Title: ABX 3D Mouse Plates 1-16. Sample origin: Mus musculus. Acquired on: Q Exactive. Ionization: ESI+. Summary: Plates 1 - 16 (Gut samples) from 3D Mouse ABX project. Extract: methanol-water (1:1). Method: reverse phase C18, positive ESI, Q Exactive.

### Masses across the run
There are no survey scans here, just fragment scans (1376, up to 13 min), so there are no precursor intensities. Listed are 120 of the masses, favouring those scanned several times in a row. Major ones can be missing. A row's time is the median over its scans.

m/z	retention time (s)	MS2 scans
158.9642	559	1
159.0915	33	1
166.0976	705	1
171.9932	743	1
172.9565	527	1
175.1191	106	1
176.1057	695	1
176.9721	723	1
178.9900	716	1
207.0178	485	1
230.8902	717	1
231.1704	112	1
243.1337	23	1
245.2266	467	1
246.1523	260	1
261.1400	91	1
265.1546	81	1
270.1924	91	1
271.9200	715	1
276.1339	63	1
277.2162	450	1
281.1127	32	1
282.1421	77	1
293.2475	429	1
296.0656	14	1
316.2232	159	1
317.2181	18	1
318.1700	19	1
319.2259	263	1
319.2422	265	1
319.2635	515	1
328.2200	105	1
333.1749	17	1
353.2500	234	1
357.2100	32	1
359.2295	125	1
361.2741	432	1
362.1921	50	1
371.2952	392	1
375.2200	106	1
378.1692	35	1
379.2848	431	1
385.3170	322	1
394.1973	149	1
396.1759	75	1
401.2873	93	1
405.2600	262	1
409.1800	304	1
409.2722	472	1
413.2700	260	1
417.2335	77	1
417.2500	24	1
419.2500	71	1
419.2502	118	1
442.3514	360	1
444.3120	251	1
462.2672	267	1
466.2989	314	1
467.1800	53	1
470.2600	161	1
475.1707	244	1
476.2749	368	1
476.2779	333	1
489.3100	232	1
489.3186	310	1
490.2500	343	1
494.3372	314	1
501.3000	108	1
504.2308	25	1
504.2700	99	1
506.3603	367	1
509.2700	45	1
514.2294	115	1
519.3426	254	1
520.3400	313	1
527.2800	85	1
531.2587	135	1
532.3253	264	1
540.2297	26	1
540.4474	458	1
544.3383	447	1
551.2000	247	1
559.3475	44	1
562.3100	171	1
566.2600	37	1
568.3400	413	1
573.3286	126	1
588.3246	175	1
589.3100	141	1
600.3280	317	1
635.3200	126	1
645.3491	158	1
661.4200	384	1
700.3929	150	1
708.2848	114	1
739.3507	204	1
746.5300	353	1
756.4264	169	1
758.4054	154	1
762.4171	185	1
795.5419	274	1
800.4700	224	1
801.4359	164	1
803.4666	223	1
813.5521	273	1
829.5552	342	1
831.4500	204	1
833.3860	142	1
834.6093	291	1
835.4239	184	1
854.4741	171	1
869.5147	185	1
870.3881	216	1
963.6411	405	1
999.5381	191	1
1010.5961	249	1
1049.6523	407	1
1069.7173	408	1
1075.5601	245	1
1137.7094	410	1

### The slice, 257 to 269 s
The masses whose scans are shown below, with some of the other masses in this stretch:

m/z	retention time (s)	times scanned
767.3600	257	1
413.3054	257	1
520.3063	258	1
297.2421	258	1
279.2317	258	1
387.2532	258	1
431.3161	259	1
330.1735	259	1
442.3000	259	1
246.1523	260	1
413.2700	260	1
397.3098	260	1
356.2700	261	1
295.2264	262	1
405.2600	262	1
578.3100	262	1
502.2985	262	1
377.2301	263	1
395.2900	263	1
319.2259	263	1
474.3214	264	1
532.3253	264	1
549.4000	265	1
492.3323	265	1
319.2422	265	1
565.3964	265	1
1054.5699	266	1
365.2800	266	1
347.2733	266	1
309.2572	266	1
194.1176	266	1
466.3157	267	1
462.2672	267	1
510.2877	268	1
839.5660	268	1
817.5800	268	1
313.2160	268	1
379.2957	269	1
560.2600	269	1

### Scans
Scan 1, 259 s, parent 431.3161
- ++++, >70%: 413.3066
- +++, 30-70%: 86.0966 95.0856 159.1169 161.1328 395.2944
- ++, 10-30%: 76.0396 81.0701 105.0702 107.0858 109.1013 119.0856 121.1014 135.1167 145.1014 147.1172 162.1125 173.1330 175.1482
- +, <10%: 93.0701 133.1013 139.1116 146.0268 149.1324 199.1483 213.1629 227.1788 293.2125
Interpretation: Neutral losses: H2O to 413.3066, 2 H2O to 395.2944. Low-mass fragments fit 161.1328 C12H17+, 159.1169 C12H15+, 147.1172 C11H15+, 95.0856 C7H11+, 86.0966 C5H12N+. Formula: undetermined. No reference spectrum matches.

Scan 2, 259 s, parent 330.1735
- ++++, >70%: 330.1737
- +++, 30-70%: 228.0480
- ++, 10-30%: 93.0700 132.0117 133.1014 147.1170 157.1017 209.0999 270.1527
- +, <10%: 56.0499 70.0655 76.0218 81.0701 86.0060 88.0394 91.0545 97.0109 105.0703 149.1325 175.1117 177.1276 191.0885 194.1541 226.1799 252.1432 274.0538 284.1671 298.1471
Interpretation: Neutral losses: CH4O to 298.1471, CH2O2 to 284.1671, C2H4O2 to 270.1527. Assigned product ions: 270.1527 C14H24NO2S+, 209.0999 C12H17OS+, 147.1170 C11H15+, 133.1014 C10H13+, 132.0117 C4H6NO2S+, 93.0700 C7H9+. Ion formula probably C16H28NO4S+.
Ranked candidates for C16H27NO4S [M+H]+:
  COC(=O)CCCCCCC=CCCC1NC(C(=O)O)CS1 (in silico), p=11%
  none of these, p=89%

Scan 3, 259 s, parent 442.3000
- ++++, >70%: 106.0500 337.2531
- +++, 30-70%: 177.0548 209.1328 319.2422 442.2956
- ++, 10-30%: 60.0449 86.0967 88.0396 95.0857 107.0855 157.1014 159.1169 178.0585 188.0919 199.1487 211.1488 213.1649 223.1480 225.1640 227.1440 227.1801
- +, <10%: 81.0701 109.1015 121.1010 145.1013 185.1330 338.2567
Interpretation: Low-mass fragments fit 159.1169 C12H15+, 107.0855 C8H11+, 106.0500 C3H8NO3+, 95.0857 C7H11+, 60.0449 C2H6NO+. Formula: undetermined. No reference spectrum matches.

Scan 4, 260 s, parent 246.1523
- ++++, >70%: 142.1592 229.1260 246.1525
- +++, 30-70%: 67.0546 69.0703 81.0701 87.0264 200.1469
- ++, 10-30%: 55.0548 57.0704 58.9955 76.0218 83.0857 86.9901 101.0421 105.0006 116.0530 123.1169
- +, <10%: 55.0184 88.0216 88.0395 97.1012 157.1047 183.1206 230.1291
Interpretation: Neutral losses: NH3 to 229.1260, CH2O2 to 200.1469. Peaks explained: 229.1260 C12H21O2S+, 142.1592 C9H20N+. [M+H]+ of C12H23NO2S, probably 2-octyl-1,3-thiazolidine-4-carboxylic acid, CCCCCCCCC1NC(C(=O)O)CS1. Likely class: Carboxylic acids and derivatives.
Ranked candidates for C12H23NO2S [M+H]+:
  2-octyl-1,3-thiazolidine-4-carboxylic acid, CCCCCCCCC1NC(C(=O)O)CS1, p=70%
  none of these, p=30%

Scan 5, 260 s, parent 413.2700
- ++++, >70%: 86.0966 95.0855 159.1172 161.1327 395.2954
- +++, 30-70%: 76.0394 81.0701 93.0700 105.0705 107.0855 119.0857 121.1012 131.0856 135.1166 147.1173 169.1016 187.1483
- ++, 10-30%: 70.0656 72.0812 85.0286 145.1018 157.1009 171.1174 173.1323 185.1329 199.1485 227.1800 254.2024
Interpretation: Low-mass fragments fit 161.1327 C12H17+, 159.1172 C12H15+, 95.0855 C7H11+, 93.0700 C7H9+, 86.0966 C5H12N+. Formula: undetermined. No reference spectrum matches.

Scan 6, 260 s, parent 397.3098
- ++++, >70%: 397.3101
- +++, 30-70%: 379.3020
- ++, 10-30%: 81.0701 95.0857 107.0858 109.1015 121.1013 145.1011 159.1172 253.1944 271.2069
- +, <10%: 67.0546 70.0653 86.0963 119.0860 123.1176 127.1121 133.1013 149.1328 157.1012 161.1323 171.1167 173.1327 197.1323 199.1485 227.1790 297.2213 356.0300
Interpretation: Low-mass fragments fit 159.1172 C12H15+, 121.1013 C9H13+, 109.1015 C8H13+, 107.0858 C8H11+, 81.0701 C6H9+. Formula: undetermined. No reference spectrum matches.

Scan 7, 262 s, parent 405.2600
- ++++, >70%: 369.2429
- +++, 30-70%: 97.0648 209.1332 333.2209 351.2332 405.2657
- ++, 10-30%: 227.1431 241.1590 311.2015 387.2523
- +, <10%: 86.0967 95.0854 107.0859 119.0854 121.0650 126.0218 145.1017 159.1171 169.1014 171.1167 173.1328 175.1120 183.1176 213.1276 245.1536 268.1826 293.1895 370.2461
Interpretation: Low-mass fragments fit 121.0650 C8H9O+, 119.0854 C9H11+, 107.0859 C8H11+, 97.0648 C6H9O+, 95.0854 C7H11+. Formula: undetermined. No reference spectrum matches.

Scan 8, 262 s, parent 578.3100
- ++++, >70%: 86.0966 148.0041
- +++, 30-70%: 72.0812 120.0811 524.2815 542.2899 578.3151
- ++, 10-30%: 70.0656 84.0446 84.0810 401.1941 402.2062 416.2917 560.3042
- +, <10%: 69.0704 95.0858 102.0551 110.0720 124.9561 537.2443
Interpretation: Neutral losses: 2 H2O to 542.2899. Ion formula probably C29H49NNaO7S+. A better scan would help confirm this.

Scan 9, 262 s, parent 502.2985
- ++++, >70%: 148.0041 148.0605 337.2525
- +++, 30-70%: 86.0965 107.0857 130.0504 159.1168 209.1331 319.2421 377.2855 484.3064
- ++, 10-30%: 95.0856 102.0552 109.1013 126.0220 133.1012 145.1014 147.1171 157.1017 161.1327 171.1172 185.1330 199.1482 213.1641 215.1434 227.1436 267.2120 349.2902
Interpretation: Low-mass fragments fit 159.1168 C12H15+, 130.0504 C5H8NO3+, 107.0857 C8H11+, 95.0856 C7H11+, 86.0965 C5H12N+. Formula: undetermined. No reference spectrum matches.

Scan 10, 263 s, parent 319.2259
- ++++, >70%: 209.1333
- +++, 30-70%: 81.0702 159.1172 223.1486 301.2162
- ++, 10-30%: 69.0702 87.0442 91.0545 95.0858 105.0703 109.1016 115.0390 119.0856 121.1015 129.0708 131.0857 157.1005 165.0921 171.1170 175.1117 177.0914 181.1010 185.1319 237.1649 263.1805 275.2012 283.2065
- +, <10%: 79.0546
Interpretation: Neutral losses: H2O to 301.2162. Assigned ions: 301.2162 C20H29O2+, 223.1486 C17H19+. Ion formula probably C20H31O3+.
Ranked candidates for C20H32O4 [M+H-H2O]+:
  PGB1, CCCCCC(O)C=CC1=C(CCCCCCC(=O)O)C(=O)CC1, p=28%
  none of these, p=72%

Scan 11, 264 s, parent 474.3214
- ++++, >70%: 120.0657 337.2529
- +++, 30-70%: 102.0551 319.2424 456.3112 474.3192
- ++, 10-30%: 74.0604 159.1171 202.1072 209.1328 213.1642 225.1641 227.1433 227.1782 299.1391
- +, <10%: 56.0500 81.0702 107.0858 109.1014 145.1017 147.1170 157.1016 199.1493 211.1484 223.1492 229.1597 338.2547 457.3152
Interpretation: Peaks explained: 337.2529 C24H33O+, 120.0657 C4H10NO3+. Composition C28H44NO5+; not identified further.

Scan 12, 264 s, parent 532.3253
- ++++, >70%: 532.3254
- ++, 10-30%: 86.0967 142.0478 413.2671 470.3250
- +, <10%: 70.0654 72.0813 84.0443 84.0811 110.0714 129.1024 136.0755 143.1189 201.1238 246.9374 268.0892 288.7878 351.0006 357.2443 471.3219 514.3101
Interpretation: Assigned ions: 470.3250 C27H45NNaO4+, 413.2671 C24H38NaO4+. C28H47NNaO7+; most likely C28H47NO7 as [M+Na]+. No structure assigned. Likely class: Steroids and steroid derivatives.
Ranked candidates for C28H47NO7 [M+Na]+:
  CC(O)C(NC(=O)CCC(C)C1C(O)CC2C3C(O)CC4CC(O)CCC4(C)C3CCC21C)C(=O)O (in silico), p=7%
  Thr-CA, CC(O)C(NC(=O)CCC(C)C1CCC2C3C(O)CC4CC(O)CCC4(C)C3CC(O)C12C)C(=O)O, p=6%
  none of these, p=87%

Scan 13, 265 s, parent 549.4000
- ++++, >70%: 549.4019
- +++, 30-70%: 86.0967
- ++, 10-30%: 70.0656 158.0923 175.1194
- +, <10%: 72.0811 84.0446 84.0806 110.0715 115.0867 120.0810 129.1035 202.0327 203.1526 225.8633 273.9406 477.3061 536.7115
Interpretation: Assigned product ions: 175.1194 C6H15N4O2+, 86.0967 C5H12N+, 70.0656 C4H8N+. Ion formula probably C30H53N4O5+.
Ranked candidates for C30H52N4O5 [M+H]+:
  Arg-HDCA, CC(CCC(=O)NC(CCCNC(=N)N)C(=O)O)C1CCC2C3CC(O)C4CC(O)CCC4(C)C3CCC12C (in silico), p=7%
  Arg-DCA, CC(CCC(=O)NC(CCCNC(=N)N)C(=O)O)C1CCC2C3CCC4CC(O)CCC4(C)C3CC(O)C12C, p=6%
  none of these, p=87%

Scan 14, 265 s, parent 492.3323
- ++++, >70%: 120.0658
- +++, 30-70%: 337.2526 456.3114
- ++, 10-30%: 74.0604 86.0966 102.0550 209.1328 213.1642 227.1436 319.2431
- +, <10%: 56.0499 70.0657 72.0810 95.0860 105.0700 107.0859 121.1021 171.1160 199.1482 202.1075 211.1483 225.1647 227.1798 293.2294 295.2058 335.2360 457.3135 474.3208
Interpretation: Fragment formulas: 456.3114 C28H42NO4+, 120.0658 C4H10NO3+. Composition C28H46NO6+; not identified further. Likely class: Steroids and steroid derivatives.

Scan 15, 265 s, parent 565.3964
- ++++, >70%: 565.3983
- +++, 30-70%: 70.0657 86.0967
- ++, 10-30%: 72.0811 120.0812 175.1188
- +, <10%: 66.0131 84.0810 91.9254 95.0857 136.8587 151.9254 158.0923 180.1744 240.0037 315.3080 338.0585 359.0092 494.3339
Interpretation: [M+H]+ of C30H52N4O6; a weak lead is Arg-CA, CC(CCC(=O)NC(CCCNC(=N)N)C(=O)O)C1CCC2C3C(O)CC4CC(O)CCC4(C)C3CC(O)C12C or something close to it. A better scan would help confirm this.

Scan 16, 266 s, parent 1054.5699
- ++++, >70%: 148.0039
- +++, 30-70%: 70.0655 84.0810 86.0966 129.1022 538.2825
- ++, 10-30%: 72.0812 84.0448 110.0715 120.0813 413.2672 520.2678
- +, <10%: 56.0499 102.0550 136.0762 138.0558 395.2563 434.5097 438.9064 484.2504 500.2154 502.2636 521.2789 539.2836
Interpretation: Low-mass fragments fit 86.0966 C5H12N+, 84.0810 C5H10N+, 84.0448 C4H6NO+, 72.0812 C4H10N+, 70.0655 C4H8N+. Formula: undetermined. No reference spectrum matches.

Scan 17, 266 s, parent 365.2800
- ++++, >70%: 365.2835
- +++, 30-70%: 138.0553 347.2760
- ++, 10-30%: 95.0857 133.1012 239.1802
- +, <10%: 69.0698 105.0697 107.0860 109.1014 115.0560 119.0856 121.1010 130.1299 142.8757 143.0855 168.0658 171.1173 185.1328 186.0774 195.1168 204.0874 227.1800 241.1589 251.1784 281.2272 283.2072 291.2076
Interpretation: Low-mass fragments fit 138.0553 C7H8NO2+, 133.1012 C10H13+, 119.0856 C9H11+, 107.0860 C8H11+, 95.0857 C7H11+. Formula: undetermined. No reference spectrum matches.

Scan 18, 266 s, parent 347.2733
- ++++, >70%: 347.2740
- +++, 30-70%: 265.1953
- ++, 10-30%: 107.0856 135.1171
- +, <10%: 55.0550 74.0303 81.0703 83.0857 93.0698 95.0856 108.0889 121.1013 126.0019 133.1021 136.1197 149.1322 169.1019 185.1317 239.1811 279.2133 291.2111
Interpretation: Neutral losses: C4H8 to 291.2111. Ion formula probably C26H35+. A better scan would help confirm this.

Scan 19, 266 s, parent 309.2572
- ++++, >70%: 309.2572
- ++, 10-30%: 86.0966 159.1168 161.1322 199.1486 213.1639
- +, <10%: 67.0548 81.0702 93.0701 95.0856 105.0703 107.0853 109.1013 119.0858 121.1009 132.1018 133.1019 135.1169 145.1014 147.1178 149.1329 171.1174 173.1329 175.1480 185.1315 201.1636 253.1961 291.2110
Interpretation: Neutral losses: C4H8 to 253.1961. Low-mass fragments fit 161.1322 C12H17+, 159.1168 C12H15+, 135.1169 C10H15+, 109.1013 C8H13+, 86.0966 C5H12N+. Formula: undetermined. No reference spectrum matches.

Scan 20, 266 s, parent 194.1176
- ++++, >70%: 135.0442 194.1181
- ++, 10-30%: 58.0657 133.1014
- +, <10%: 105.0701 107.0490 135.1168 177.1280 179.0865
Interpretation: Peaks explained: 135.1168 C10H15+, 135.0442 C8H7O2+, 133.1014 C10H13+, 58.0657 C3H8N+. Composition C11H16NO2+; not identified further.

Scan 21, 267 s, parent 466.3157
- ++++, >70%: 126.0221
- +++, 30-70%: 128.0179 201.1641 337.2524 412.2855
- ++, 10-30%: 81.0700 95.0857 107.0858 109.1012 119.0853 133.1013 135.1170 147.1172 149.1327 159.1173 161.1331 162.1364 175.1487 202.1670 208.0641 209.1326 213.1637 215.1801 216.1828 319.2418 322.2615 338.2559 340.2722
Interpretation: Neutral losses: 3 H2O to 412.2855. Assigned product ions: 412.2855 C26H38NO3+, 337.2524 C24H33O+, 319.2418 C24H31+, 201.1641 C15H21+, 95.0857 C7H11+, 81.0700 C6H9+. Composition C26H44NO6+; not identified further. Likely class: Steroids and steroid derivatives.

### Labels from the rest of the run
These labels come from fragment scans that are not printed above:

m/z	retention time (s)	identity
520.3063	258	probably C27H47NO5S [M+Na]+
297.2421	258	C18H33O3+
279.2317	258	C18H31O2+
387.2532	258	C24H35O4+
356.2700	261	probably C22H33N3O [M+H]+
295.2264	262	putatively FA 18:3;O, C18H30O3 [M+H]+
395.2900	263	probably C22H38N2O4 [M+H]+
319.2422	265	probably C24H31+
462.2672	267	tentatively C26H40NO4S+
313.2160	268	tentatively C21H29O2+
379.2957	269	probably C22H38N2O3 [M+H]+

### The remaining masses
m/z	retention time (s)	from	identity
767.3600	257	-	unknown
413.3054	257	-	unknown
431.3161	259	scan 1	unknown
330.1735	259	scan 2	tentatively C16H28NO4S+
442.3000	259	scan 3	unknown
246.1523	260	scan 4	likely 2-octyl-1,3-thiazolidine-4-carboxylic acid, C12H23NO2S [M+H]+
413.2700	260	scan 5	unknown
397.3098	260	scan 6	unknown
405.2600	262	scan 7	unknown
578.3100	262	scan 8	tentatively C29H49NNaO7S+
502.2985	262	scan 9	unknown
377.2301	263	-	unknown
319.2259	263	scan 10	tentatively C20H31O3+
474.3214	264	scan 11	C28H44NO5+
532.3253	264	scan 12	probably C28H47NO7 [M+Na]+
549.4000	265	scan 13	tentatively C30H53N4O5+
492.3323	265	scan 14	C28H46NO6+
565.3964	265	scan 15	tentatively Arg-CA or an isomer, C30H52N4O6 [M+H]+
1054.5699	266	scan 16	unknown
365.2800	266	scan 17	unknown
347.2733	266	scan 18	tentatively C26H35+
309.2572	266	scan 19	unknown
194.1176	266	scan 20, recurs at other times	C11H16NO2+ (perhaps background, or a peak's tail)
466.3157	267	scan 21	C26H44NO6+
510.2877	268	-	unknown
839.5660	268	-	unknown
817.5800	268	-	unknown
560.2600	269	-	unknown